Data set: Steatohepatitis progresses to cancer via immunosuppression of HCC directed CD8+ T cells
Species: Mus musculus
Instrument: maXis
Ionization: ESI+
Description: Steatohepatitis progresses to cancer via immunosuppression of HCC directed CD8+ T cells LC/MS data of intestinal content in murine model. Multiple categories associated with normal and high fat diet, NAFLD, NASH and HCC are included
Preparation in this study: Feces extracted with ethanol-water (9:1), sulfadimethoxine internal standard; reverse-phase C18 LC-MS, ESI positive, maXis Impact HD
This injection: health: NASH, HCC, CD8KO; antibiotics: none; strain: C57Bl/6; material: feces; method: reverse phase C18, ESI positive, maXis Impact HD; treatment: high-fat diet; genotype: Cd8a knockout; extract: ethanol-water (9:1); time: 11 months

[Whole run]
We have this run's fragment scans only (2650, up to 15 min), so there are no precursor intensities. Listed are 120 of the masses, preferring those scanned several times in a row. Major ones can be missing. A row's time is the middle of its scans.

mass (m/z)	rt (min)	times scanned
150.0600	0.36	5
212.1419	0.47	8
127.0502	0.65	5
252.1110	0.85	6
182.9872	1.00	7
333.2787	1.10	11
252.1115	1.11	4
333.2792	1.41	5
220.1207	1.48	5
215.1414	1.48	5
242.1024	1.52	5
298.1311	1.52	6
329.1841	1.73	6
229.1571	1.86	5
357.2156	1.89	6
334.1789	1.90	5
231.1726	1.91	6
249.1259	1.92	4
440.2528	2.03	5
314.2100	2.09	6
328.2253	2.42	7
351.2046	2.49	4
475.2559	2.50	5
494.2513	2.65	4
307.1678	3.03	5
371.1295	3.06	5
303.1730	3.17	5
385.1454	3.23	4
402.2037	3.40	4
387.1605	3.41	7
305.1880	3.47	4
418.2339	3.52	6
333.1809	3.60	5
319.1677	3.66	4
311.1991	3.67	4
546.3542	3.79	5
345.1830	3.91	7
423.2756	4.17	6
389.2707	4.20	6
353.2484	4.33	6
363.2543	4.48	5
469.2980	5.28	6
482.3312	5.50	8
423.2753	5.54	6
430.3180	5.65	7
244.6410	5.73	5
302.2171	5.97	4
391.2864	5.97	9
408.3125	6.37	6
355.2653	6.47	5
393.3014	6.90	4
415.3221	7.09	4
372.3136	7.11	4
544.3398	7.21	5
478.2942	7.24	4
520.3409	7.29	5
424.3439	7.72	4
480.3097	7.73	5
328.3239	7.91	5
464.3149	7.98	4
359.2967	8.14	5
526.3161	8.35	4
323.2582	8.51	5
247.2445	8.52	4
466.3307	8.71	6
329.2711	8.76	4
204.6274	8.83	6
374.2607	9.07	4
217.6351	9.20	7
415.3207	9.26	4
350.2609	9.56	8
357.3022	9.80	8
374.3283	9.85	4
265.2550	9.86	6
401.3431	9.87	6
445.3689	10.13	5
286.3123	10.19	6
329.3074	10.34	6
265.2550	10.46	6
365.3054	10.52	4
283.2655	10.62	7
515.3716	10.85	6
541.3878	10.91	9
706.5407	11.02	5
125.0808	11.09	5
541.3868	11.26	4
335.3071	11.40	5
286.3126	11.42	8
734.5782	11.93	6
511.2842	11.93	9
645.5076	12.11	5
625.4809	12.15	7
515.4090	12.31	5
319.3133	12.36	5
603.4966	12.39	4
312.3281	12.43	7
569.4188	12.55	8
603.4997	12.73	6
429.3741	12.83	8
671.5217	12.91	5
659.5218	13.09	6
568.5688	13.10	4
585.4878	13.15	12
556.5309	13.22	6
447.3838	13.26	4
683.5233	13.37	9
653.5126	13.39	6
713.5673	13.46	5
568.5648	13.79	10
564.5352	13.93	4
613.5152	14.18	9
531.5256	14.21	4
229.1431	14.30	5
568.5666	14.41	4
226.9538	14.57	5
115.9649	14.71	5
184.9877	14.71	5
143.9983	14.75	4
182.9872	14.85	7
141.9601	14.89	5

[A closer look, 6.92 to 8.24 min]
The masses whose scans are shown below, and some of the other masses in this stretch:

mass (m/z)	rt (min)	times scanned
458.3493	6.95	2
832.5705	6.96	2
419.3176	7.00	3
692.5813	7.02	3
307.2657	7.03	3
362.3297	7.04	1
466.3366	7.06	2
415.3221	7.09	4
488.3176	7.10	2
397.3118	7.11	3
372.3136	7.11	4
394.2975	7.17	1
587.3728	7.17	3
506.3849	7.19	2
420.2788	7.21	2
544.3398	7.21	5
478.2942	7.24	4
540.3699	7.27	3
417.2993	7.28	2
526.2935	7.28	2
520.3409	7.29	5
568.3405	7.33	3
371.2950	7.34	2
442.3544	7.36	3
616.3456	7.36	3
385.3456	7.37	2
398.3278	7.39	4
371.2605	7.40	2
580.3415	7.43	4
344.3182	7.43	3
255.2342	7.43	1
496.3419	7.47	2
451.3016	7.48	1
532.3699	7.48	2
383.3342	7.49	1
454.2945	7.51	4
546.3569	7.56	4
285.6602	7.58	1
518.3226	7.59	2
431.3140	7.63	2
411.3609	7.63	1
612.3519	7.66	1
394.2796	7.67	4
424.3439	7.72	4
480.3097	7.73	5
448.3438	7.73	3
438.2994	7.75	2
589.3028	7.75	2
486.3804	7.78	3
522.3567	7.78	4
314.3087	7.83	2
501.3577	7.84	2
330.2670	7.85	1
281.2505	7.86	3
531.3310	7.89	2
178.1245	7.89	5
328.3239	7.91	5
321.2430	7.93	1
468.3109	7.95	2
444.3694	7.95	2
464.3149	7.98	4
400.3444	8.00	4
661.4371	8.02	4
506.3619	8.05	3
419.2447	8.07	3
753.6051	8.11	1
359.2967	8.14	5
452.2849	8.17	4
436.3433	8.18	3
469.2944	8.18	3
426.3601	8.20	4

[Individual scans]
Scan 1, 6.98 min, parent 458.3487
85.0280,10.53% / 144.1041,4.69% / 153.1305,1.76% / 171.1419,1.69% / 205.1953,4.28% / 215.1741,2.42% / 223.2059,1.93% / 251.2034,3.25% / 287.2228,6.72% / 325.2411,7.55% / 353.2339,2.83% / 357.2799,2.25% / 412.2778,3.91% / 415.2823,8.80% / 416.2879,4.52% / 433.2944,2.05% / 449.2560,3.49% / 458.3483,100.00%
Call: [M+H]+ of CAR 18:1;O2, C25H47NO6 (rule-based lipid annotation).
Fragment ions:
  85.0280: C4H5O2+
  144.1041: C7H14NO2+
  205.1953: C15H25+
  223.2059: C15H27O+
  251.2034: C16H27O2+
  287.2228: C16H31O4+
  325.2411: C19H33O4+
  357.2799: C24H37O2+
  458.3483: precursor

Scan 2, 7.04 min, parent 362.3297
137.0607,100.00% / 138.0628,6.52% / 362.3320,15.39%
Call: Tentative composition C20H44NO4+. A better scan would help confirm this.

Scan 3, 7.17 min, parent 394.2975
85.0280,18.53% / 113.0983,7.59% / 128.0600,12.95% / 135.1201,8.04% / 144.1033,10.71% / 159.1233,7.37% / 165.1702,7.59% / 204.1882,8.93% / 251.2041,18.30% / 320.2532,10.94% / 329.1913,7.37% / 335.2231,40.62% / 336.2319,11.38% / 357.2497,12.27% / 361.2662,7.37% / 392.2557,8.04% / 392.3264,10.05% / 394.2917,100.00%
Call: Lipid: CAR 16:3 (C23H39NO4, [M+H]+).
Fragment ions:
  85.0280: C4H5O2+
  113.0983: C7H13O+
  144.1033: C7H14NO2+
  251.2041: C16H27O2+
  335.2231: C20H31O4+ (C3H9N lost)

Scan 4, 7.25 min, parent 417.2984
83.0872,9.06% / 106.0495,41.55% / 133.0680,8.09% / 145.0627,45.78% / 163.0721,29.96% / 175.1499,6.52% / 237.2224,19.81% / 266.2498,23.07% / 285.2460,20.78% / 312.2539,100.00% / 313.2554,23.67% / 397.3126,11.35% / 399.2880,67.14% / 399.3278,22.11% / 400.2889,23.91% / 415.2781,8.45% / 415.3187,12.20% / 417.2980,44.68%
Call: C21H41N2O6+; most likely C21H40N2O6 as [M+H]+. No structure assigned. Likely class: Carboxylic acids and derivatives.
Structure candidates for C21H40N2O6 [M+H]+, most likely first:
  CCCCCCCCCCCCCC(O)CC(=O)NCC(=O)NC(CO)C(=O)O (in silico) (20%)
  CC(C)CCCCCCCCCCC(O)CC(=O)NCC(=O)NC(CO)C(=O)O (in silico) (4%)
  not listed (76%)
Fragment ions:
  83.0872: C6H11+
  106.0495: C3H8NO3+
  145.0627: C5H9N2O3+
  163.0721: C5H11N2O4+
  175.1499: C13H19+
  237.2224: C16H29O+
  266.2498: C17H32NO+
  285.2460: C17H33O3+
  312.2539: C18H34NO3+
  399.2880: C21H39N2O5+ (H2O lost)
  417.2980: precursor

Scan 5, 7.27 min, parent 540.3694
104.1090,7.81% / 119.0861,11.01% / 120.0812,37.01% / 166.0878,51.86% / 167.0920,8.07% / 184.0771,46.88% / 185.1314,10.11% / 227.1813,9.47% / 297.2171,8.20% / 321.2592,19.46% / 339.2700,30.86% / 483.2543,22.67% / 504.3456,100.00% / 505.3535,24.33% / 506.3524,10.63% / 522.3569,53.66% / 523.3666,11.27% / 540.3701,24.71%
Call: Level 3: C33H49NO5 | [M+H]+ | Phenylalanine conjugated chenodeoxycholic acid or isomer | CC(CCC(=O)NC(Cc1ccccc1)C(=O)O)C1CCC2C3C(O)CC4CC(O)CCC4(C)C3CCC12C.
Fragment ions:
  119.0861: C9H11+
  120.0812: C8H10N+
  166.0878: C9H12NO2+
  227.1813: C17H23+
  321.2592: C24H33+
  339.2700: C24H35O+
  504.3456: C33H46NO3+ (2 H2O lost)
  522.3569: C33H48NO4+ (H2O lost)
  540.3701: precursor

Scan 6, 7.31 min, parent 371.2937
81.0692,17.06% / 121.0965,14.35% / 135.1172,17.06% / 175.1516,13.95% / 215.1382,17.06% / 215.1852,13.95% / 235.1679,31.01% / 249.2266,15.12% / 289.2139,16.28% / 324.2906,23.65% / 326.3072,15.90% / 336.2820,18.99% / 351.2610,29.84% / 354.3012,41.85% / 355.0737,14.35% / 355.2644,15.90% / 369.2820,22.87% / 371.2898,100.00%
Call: Fragments with one fitting formula: 121.0965 C4H13N2O2+.

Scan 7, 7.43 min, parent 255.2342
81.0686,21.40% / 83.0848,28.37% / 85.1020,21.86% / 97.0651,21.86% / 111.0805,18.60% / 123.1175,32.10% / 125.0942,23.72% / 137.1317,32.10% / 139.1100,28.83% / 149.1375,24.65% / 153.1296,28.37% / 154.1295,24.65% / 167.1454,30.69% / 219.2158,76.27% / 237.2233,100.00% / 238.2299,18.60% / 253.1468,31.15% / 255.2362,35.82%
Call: Ion formula C16H31O2+; adduct and structure open.
Fragment ions:
  81.0686: C6H9+
  83.0848: C6H11+
  85.1020: C6H13+
  97.0651: C6H9O+
  111.0805: C7H11O+
  123.1175: C9H15+
  137.1317: C10H17+
  153.1296: C10H17O+
  167.1454: C11H19O+ (C5H12O lost)
  237.2233: C16H29O+ (H2O lost)
  255.2362: precursor

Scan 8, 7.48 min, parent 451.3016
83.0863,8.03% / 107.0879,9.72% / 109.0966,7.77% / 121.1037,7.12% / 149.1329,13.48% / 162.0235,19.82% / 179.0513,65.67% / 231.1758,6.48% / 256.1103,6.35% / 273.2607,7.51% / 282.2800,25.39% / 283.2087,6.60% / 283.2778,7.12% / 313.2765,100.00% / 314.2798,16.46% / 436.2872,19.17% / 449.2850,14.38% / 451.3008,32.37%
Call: Tentative composition C25H43N2O3S+. A better scan would help confirm this.
Fragment ions:
  83.0863: C6H11+
  107.0879: C8H11+
  121.1037: C9H13+
  149.1329: C11H17+
  162.0235: C5H8NO3S+
  231.1758: C16H23O+
  282.2800: C18H36NO+
  283.2778: C17H35N2O+
  313.2765: C19H37O3+
  451.3008: precursor

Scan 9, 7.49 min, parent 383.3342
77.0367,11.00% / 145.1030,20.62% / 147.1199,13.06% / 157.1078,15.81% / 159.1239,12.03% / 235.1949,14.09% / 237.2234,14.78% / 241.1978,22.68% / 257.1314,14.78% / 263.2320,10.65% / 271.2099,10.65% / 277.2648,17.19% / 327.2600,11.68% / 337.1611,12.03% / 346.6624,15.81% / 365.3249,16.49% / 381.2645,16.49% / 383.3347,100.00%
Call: Tentative composition C27H43O+. A better scan would help confirm this.

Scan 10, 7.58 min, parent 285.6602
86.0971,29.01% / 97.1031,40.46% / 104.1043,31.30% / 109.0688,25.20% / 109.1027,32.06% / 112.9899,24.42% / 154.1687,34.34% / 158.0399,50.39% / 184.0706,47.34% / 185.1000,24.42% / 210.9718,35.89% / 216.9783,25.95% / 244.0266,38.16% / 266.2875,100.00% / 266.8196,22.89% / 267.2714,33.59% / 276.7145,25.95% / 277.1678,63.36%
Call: No confident match or formula.

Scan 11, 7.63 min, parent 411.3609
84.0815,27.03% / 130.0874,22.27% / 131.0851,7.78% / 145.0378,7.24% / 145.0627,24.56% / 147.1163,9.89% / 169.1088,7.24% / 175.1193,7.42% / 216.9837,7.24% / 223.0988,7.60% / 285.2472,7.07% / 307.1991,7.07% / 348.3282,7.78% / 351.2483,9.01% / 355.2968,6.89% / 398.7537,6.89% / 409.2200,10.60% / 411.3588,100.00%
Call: Tentative composition C24H47N2O3+. A better scan would help confirm this.

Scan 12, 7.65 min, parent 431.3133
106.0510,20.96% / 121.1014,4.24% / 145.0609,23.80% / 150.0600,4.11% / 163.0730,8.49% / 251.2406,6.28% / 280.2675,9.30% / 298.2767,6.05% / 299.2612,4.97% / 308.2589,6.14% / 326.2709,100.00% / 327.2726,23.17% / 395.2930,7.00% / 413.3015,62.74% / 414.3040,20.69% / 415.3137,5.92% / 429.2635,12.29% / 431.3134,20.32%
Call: C22H43N2O6+; most likely C22H42N2O6 as [M+H]+. No structure assigned. Likely class: Carboxylic acids and derivatives.
Structure candidates for C22H42N2O6 [M+H]+, most likely first:
  N-3-hydroxy-13-methyl-hexadecanoyl glycyl-serine, CC(C)CCCCCCCCCCCC(O)CC(=O)NCC(=O)NC(CO)C(=O)O (46%)
  CCCCCCCCCCCCCCC(O)CC(=O)NCC(=O)NC(CO)C(=O)O (in silico) (4%)
  not listed (50%)
Fragment ions:
  106.0510: C3H8NO3+
  121.1014: C9H13+
  145.0609: C5H9N2O3+
  163.0730: C5H11N2O4+
  251.2406: C17H31O+
  280.2675: C18H34NO+
  298.2767: C18H36NO2+
  299.2612: C18H35O3+
  308.2589: C19H34NO2+
  326.2709: C19H36NO3+
  395.2930: C22H39N2O4+ (2 H2O lost)
  413.3015: C22H41N2O5+ (H2O lost)
  431.3134: precursor

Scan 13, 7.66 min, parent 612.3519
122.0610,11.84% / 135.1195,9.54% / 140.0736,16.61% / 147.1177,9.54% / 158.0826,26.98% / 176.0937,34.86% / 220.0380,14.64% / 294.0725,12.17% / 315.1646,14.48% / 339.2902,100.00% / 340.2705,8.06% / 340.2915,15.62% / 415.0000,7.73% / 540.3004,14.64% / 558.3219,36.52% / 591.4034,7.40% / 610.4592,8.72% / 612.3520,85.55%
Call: Tentative composition C28H55NO11P+. A better scan would help confirm this.
Fragment ions:
  122.0610: C7H8NO+
  135.1195: C10H15+
  147.1177: C11H15+
  158.0826: C7H12NO3+
  176.0937: C7H14NO4+
  220.0380: C7H11NO5P+
  339.2902: C21H39O3+
  540.3004: C24H47NO10P+ (C4H8O lost)
  558.3219: C28H49NO8P+ (3 H2O lost)
  612.3520: precursor

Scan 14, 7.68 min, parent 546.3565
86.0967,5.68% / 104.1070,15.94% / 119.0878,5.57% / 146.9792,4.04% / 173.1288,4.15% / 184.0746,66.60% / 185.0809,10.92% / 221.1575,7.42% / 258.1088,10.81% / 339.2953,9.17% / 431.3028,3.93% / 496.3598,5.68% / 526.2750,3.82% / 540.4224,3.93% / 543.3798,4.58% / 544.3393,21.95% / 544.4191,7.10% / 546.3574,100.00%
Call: A weak lead: LPC 20:3, C28H52NO7P, [M+H]+.
Fragment ions:
  86.0967: C5H12N+
  104.1070: C5H14NO+
  119.0878: C9H11+
  184.0746: C5H15NO4P+
  185.0809: C9H13O4+
  221.1575: C14H21O2+
  339.2953: C21H39O3+
  546.3574: precursor

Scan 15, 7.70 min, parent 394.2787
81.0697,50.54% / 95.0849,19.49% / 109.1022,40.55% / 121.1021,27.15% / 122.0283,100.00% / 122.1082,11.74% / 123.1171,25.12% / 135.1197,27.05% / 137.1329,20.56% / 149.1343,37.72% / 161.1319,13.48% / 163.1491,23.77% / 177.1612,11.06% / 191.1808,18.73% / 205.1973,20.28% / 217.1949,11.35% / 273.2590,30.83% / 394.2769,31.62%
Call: Tentatively S-geranylgeranyl-cysteine, CC(C)=CCCC(C)=CCCC(C)=CCCC(C)=CCSCC(N)C(=O)O (C23H39NO2S, [M+H]+). Likely class: Prenol lipids.
Structure candidates for C23H39NO2S [M+H]+, most likely first:
  S-geranylgeranyl-cysteine, CC(C)=CCCC(C)=CCCC(C)=CCCC(C)=CCSCC(N)C(=O)O (55%)
  CC(C)=CCCC(C)=CCC(C=C(C)CCC=C(C)C)SCC(N)C(=O)O (6%)
  CC(C)=CCCC(C)=CCCC(C)=CCCC(C)=CCNC(CS)C(=O)O (5%)
  CC(C)=CCCC(C)=CCCC(C)=CCCC(C)=CCOC(=O)C(N)CS (3%)
  not listed (31%)
Fragment ions:
  81.0697: C6H9+
  95.0849: C7H11+
  109.1022: C8H13+
  121.1021: C9H13+
  122.0283: C3H8NO2S+
  123.1171: C9H15+
  135.1197: C10H15+
  137.1329: C10H17+
  149.1343: C11H17+
  161.1319: C12H17+
  163.1491: C12H19+
  191.1808: C14H23+
  205.1973: C15H25+
  217.1949: C16H25+
  273.2590: C20H33+
  394.2769: precursor

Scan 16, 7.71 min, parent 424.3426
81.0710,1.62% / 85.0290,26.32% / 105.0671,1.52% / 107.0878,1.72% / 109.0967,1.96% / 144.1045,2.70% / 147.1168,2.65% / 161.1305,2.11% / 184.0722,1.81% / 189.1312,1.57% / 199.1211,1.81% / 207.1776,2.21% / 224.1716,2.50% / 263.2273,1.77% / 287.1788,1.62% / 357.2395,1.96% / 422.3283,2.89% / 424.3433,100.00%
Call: Ion formula C25H46NO4+; adduct and structure open. Likely class: Fatty Acyls.
Fragment ions:
  81.0710: C6H9+
  85.0290: C4H5O2+
  107.0878: C8H11+
  144.1045: C7H14NO2+
  147.1168: C11H15+
  207.1776: C14H23O+
  424.3433: precursor

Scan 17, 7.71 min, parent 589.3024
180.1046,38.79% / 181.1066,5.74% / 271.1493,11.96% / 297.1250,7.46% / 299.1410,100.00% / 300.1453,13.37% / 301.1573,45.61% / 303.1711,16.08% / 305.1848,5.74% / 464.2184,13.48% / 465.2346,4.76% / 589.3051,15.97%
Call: [M+H]+ of C33H40N4O6; a weak lead is C=CC1=C(C)C(Cc2[nH]c(Cc3[nH]c(C=C4NC(=O)C(C)=C4CC)c(C)c3CCC(=O)O)c(CCC(=O)O)c2C)NC1=O or something close to it. Likely class: Tetrapyrroles and derivatives.
Fragment ions:
  180.1046: C10H14NO2+
  299.1410: C17H19N2O3+
  301.1573: C17H21N2O3+
  464.2184: C26H30N3O5+
  465.2346: C28H33O6+
  589.3051: precursor

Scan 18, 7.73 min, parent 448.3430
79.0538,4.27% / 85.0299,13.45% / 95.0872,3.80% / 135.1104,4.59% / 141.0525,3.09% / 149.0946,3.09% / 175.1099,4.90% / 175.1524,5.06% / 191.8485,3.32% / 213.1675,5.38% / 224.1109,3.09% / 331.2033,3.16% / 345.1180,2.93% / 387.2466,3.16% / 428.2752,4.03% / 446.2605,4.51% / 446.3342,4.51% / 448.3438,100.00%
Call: Tentative composition C27H46NO4+. A better scan would help confirm this.

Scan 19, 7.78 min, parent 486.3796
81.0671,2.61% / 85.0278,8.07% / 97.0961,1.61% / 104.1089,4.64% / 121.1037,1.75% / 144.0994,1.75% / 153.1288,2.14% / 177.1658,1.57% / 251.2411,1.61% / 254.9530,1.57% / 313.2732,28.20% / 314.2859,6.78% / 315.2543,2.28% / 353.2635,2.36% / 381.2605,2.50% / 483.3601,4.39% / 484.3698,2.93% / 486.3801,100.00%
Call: Ranked ion formulas (unconfirmed): C27H52NO6+ 0.46. Fragments with one fitting formula: 121.1037 C9H13+, 104.1089 C5H14NO+. Often a marker: 104.1089 (choline); isomers are possible.

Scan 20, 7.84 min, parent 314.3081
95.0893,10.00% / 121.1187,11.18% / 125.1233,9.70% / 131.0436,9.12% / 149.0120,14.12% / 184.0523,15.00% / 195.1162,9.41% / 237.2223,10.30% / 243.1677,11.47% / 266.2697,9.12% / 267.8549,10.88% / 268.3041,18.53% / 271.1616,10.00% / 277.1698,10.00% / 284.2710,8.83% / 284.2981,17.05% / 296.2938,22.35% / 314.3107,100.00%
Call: Tentative composition C19H40NO2+.

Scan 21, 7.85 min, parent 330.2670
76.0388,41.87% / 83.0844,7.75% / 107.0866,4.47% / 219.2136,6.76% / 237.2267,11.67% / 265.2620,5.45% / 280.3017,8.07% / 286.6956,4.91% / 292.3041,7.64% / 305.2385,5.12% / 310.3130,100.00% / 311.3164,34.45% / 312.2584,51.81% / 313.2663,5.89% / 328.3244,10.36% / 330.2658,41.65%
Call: Ion formula C18H36NO4+; adduct and structure open. Much of the strong signal is not assigned to this ion.

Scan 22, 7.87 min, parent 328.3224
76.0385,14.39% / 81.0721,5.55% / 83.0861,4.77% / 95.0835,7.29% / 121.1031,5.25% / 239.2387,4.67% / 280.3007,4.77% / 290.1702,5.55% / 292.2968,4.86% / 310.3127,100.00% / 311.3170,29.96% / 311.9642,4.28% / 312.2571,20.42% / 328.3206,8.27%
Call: C20H42NO2+; most likely C20H41NO2 as [M+H]+. No structure assigned.
Fragment ions:
  76.0385: C2H6NO2+
  81.0721: C6H9+
  83.0861: C6H11+
  121.1031: C9H13+
  239.2387: C16H31O+ (C4H11NO lost)
  280.3007: C19H38N+ (CH4O2 lost)
  310.3127: C20H40NO+ (H2O lost)
  328.3206: precursor

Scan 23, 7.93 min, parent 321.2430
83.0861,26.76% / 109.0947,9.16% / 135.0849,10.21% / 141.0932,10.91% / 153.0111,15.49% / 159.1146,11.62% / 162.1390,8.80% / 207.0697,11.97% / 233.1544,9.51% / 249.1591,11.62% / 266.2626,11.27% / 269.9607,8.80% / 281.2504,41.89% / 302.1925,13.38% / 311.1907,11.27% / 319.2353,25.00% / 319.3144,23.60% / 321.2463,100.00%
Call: Tentative composition C20H33O3+.

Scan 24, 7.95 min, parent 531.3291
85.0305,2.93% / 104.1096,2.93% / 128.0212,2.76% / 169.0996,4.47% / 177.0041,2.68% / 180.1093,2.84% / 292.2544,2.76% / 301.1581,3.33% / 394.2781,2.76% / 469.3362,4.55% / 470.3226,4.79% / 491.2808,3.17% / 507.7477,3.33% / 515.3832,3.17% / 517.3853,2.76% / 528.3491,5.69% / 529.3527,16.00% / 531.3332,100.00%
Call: Fragments with one fitting formula: 104.1096 C5H14NO+, 85.0305 C4H5O2+. Often a marker: 104.1096 (choline); isomers are possible.

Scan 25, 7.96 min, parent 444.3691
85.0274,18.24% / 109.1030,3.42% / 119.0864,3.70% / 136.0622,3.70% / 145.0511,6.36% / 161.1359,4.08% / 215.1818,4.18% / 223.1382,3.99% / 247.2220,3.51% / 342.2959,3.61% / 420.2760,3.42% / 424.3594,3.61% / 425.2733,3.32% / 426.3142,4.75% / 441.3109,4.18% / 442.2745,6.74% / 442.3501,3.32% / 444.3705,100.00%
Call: Tentative composition C25H50NO5+. A better scan would help confirm this.

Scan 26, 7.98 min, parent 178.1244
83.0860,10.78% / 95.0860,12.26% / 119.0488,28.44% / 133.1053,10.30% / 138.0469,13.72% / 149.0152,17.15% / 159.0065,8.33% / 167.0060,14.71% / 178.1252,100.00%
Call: Tentative composition C11H16NO+. A better scan would help confirm this.

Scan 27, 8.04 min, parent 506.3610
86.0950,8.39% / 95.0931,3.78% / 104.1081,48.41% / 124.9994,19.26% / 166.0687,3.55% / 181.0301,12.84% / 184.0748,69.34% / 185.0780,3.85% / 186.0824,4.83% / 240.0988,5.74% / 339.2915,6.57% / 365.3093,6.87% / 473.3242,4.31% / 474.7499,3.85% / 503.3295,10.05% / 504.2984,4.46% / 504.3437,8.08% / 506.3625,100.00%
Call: Likely the lipid LPC O-18:2 (C26H52NO6P, [M+H]+).
Fragment ions:
  104.1081: C5H14NO+
  124.9994: C2H6O4P+
  184.0748: C5H15NO4P+
  240.0988: C8H19NO5P+
  339.2915: C21H39O3+
  365.3093: C23H41O3+
  506.3625: precursor

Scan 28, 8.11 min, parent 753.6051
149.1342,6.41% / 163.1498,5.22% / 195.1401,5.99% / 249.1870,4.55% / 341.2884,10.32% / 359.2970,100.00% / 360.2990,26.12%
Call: Ion formula C48H81O6+; adduct and structure open. Likely class: Steroids and steroid derivatives.
Fragment ions:
  149.1342: C11H17+
  163.1498: C12H19+
  195.1401: C12H19O2+
  249.1870: C16H25O2+
  341.2884: C24H37O+
  359.2970: C24H39O2+

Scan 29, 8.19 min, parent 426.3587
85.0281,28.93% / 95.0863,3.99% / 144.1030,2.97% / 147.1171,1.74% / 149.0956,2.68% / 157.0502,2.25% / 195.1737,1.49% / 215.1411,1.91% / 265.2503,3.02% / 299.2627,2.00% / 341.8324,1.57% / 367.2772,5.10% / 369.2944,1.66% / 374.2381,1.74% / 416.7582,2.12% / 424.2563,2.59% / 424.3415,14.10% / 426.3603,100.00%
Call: Ion formula C25H48NO4+; adduct and structure open. Likely class: Fatty Acyls.
Fragment ions:
  85.0281: C4H5O2+
  95.0863: C7H11+
  144.1030: C7H14NO2+
  147.1171: C11H15+
  149.0956: C10H13O+
  157.0502: C7H9O4+
  195.1737: C13H23O+
  299.2627: C18H35O3+
  426.3603: precursor

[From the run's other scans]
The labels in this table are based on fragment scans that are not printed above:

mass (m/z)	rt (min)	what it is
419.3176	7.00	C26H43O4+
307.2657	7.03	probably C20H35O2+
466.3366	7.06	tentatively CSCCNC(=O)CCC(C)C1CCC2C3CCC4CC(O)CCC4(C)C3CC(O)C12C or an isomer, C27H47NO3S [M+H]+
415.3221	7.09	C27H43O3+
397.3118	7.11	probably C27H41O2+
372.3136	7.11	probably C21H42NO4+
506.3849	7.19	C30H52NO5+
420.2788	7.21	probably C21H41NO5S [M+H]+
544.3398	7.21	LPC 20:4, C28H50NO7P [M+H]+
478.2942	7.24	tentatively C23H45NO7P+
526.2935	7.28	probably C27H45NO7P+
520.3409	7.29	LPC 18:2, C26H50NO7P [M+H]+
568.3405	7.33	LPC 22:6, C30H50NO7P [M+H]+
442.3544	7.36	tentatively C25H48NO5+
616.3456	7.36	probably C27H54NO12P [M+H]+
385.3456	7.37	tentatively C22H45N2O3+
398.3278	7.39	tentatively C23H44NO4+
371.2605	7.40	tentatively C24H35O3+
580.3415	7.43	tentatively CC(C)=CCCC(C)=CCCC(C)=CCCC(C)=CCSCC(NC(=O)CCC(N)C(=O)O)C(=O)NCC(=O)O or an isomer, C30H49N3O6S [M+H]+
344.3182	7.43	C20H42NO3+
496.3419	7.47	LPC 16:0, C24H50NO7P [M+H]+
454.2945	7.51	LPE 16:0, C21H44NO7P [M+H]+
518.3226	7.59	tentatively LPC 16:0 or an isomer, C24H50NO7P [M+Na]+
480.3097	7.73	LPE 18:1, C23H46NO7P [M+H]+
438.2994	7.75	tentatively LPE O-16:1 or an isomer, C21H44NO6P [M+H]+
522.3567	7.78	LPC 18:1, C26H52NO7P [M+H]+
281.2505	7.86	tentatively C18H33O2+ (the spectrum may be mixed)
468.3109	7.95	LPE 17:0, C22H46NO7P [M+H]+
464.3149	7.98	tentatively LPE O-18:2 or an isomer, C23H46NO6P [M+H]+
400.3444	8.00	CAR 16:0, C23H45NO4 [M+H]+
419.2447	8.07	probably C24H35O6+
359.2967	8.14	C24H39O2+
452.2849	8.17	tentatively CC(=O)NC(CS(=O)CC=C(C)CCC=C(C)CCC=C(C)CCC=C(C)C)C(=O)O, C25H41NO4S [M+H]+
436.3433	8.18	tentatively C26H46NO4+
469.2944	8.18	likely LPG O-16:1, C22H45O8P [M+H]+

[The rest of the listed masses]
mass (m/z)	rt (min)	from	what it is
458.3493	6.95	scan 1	CAR 18:1;O2, C25H47NO6 [M+H]+
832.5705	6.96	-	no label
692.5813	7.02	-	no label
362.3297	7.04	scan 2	tentatively C20H44NO4+
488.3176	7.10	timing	probably [M+Na]+ of the molecule that gives 466.3366 (C27H47NO3S)
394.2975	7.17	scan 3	CAR 16:3, C23H39NO4 [M+H]+
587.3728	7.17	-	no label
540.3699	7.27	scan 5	tentatively Phenylalanine conjugated chenodeoxycholic acid or an isomer, C33H49NO5 [M+H]+
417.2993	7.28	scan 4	probably C21H40N2O6 [M+H]+
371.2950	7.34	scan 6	no label
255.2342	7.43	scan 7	C16H31O2+
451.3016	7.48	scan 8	tentatively C25H43N2O3S+
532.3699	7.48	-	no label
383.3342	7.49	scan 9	tentatively C27H43O+
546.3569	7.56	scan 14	tentatively LPC 20:3, C28H52NO7P [M+H]+
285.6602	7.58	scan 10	no label
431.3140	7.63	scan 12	probably C22H42N2O6 [M+H]+
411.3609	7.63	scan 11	tentatively C24H47N2O3+
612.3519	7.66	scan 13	tentatively C28H55NO11P+
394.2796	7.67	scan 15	tentatively S-geranylgeranyl-cysteine, C23H39NO2S [M+H]+
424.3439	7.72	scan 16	C25H46NO4+
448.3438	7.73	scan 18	tentatively C27H46NO4+
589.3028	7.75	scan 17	tentatively C=CC1=C(C)C(Cc2[nH]c(Cc3[nH]c(C=C4NC(=O)C(C)=C4CC)c(C)c3CCC(=O)O)c(CCC(=O)O)c2C)NC1=O or an isomer, C33H40N4O6 [M+H]+
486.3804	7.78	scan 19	no label
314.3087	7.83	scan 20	tentatively C19H40NO2+
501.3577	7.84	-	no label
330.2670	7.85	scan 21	probably C18H36NO4+ (the spectrum may be mixed)
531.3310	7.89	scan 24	no label
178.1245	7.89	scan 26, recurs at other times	tentatively C11H16NO+ (perhaps background, or a peak's tail)
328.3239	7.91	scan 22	probably C20H41NO2 [M+H]+
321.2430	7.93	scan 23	tentatively C20H33O3+
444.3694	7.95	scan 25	tentatively C25H50NO5+
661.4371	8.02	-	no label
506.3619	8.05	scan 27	likely LPC O-18:2, C26H52NO6P [M+H]+
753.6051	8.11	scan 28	C48H81O6+
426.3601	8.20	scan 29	C25H48NO4+

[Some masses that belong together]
- At 7.06 min, 2 masses probably come from one molecule, tentatively CSCCNC(=O)CCC(C)C1CCC2C3CCC4CC(O)CCC4(C)C3CC(O)C12C or an isomer (C27H47NO3S): 466.3366 [M+H]+ and 488.3176 [M+Na]+.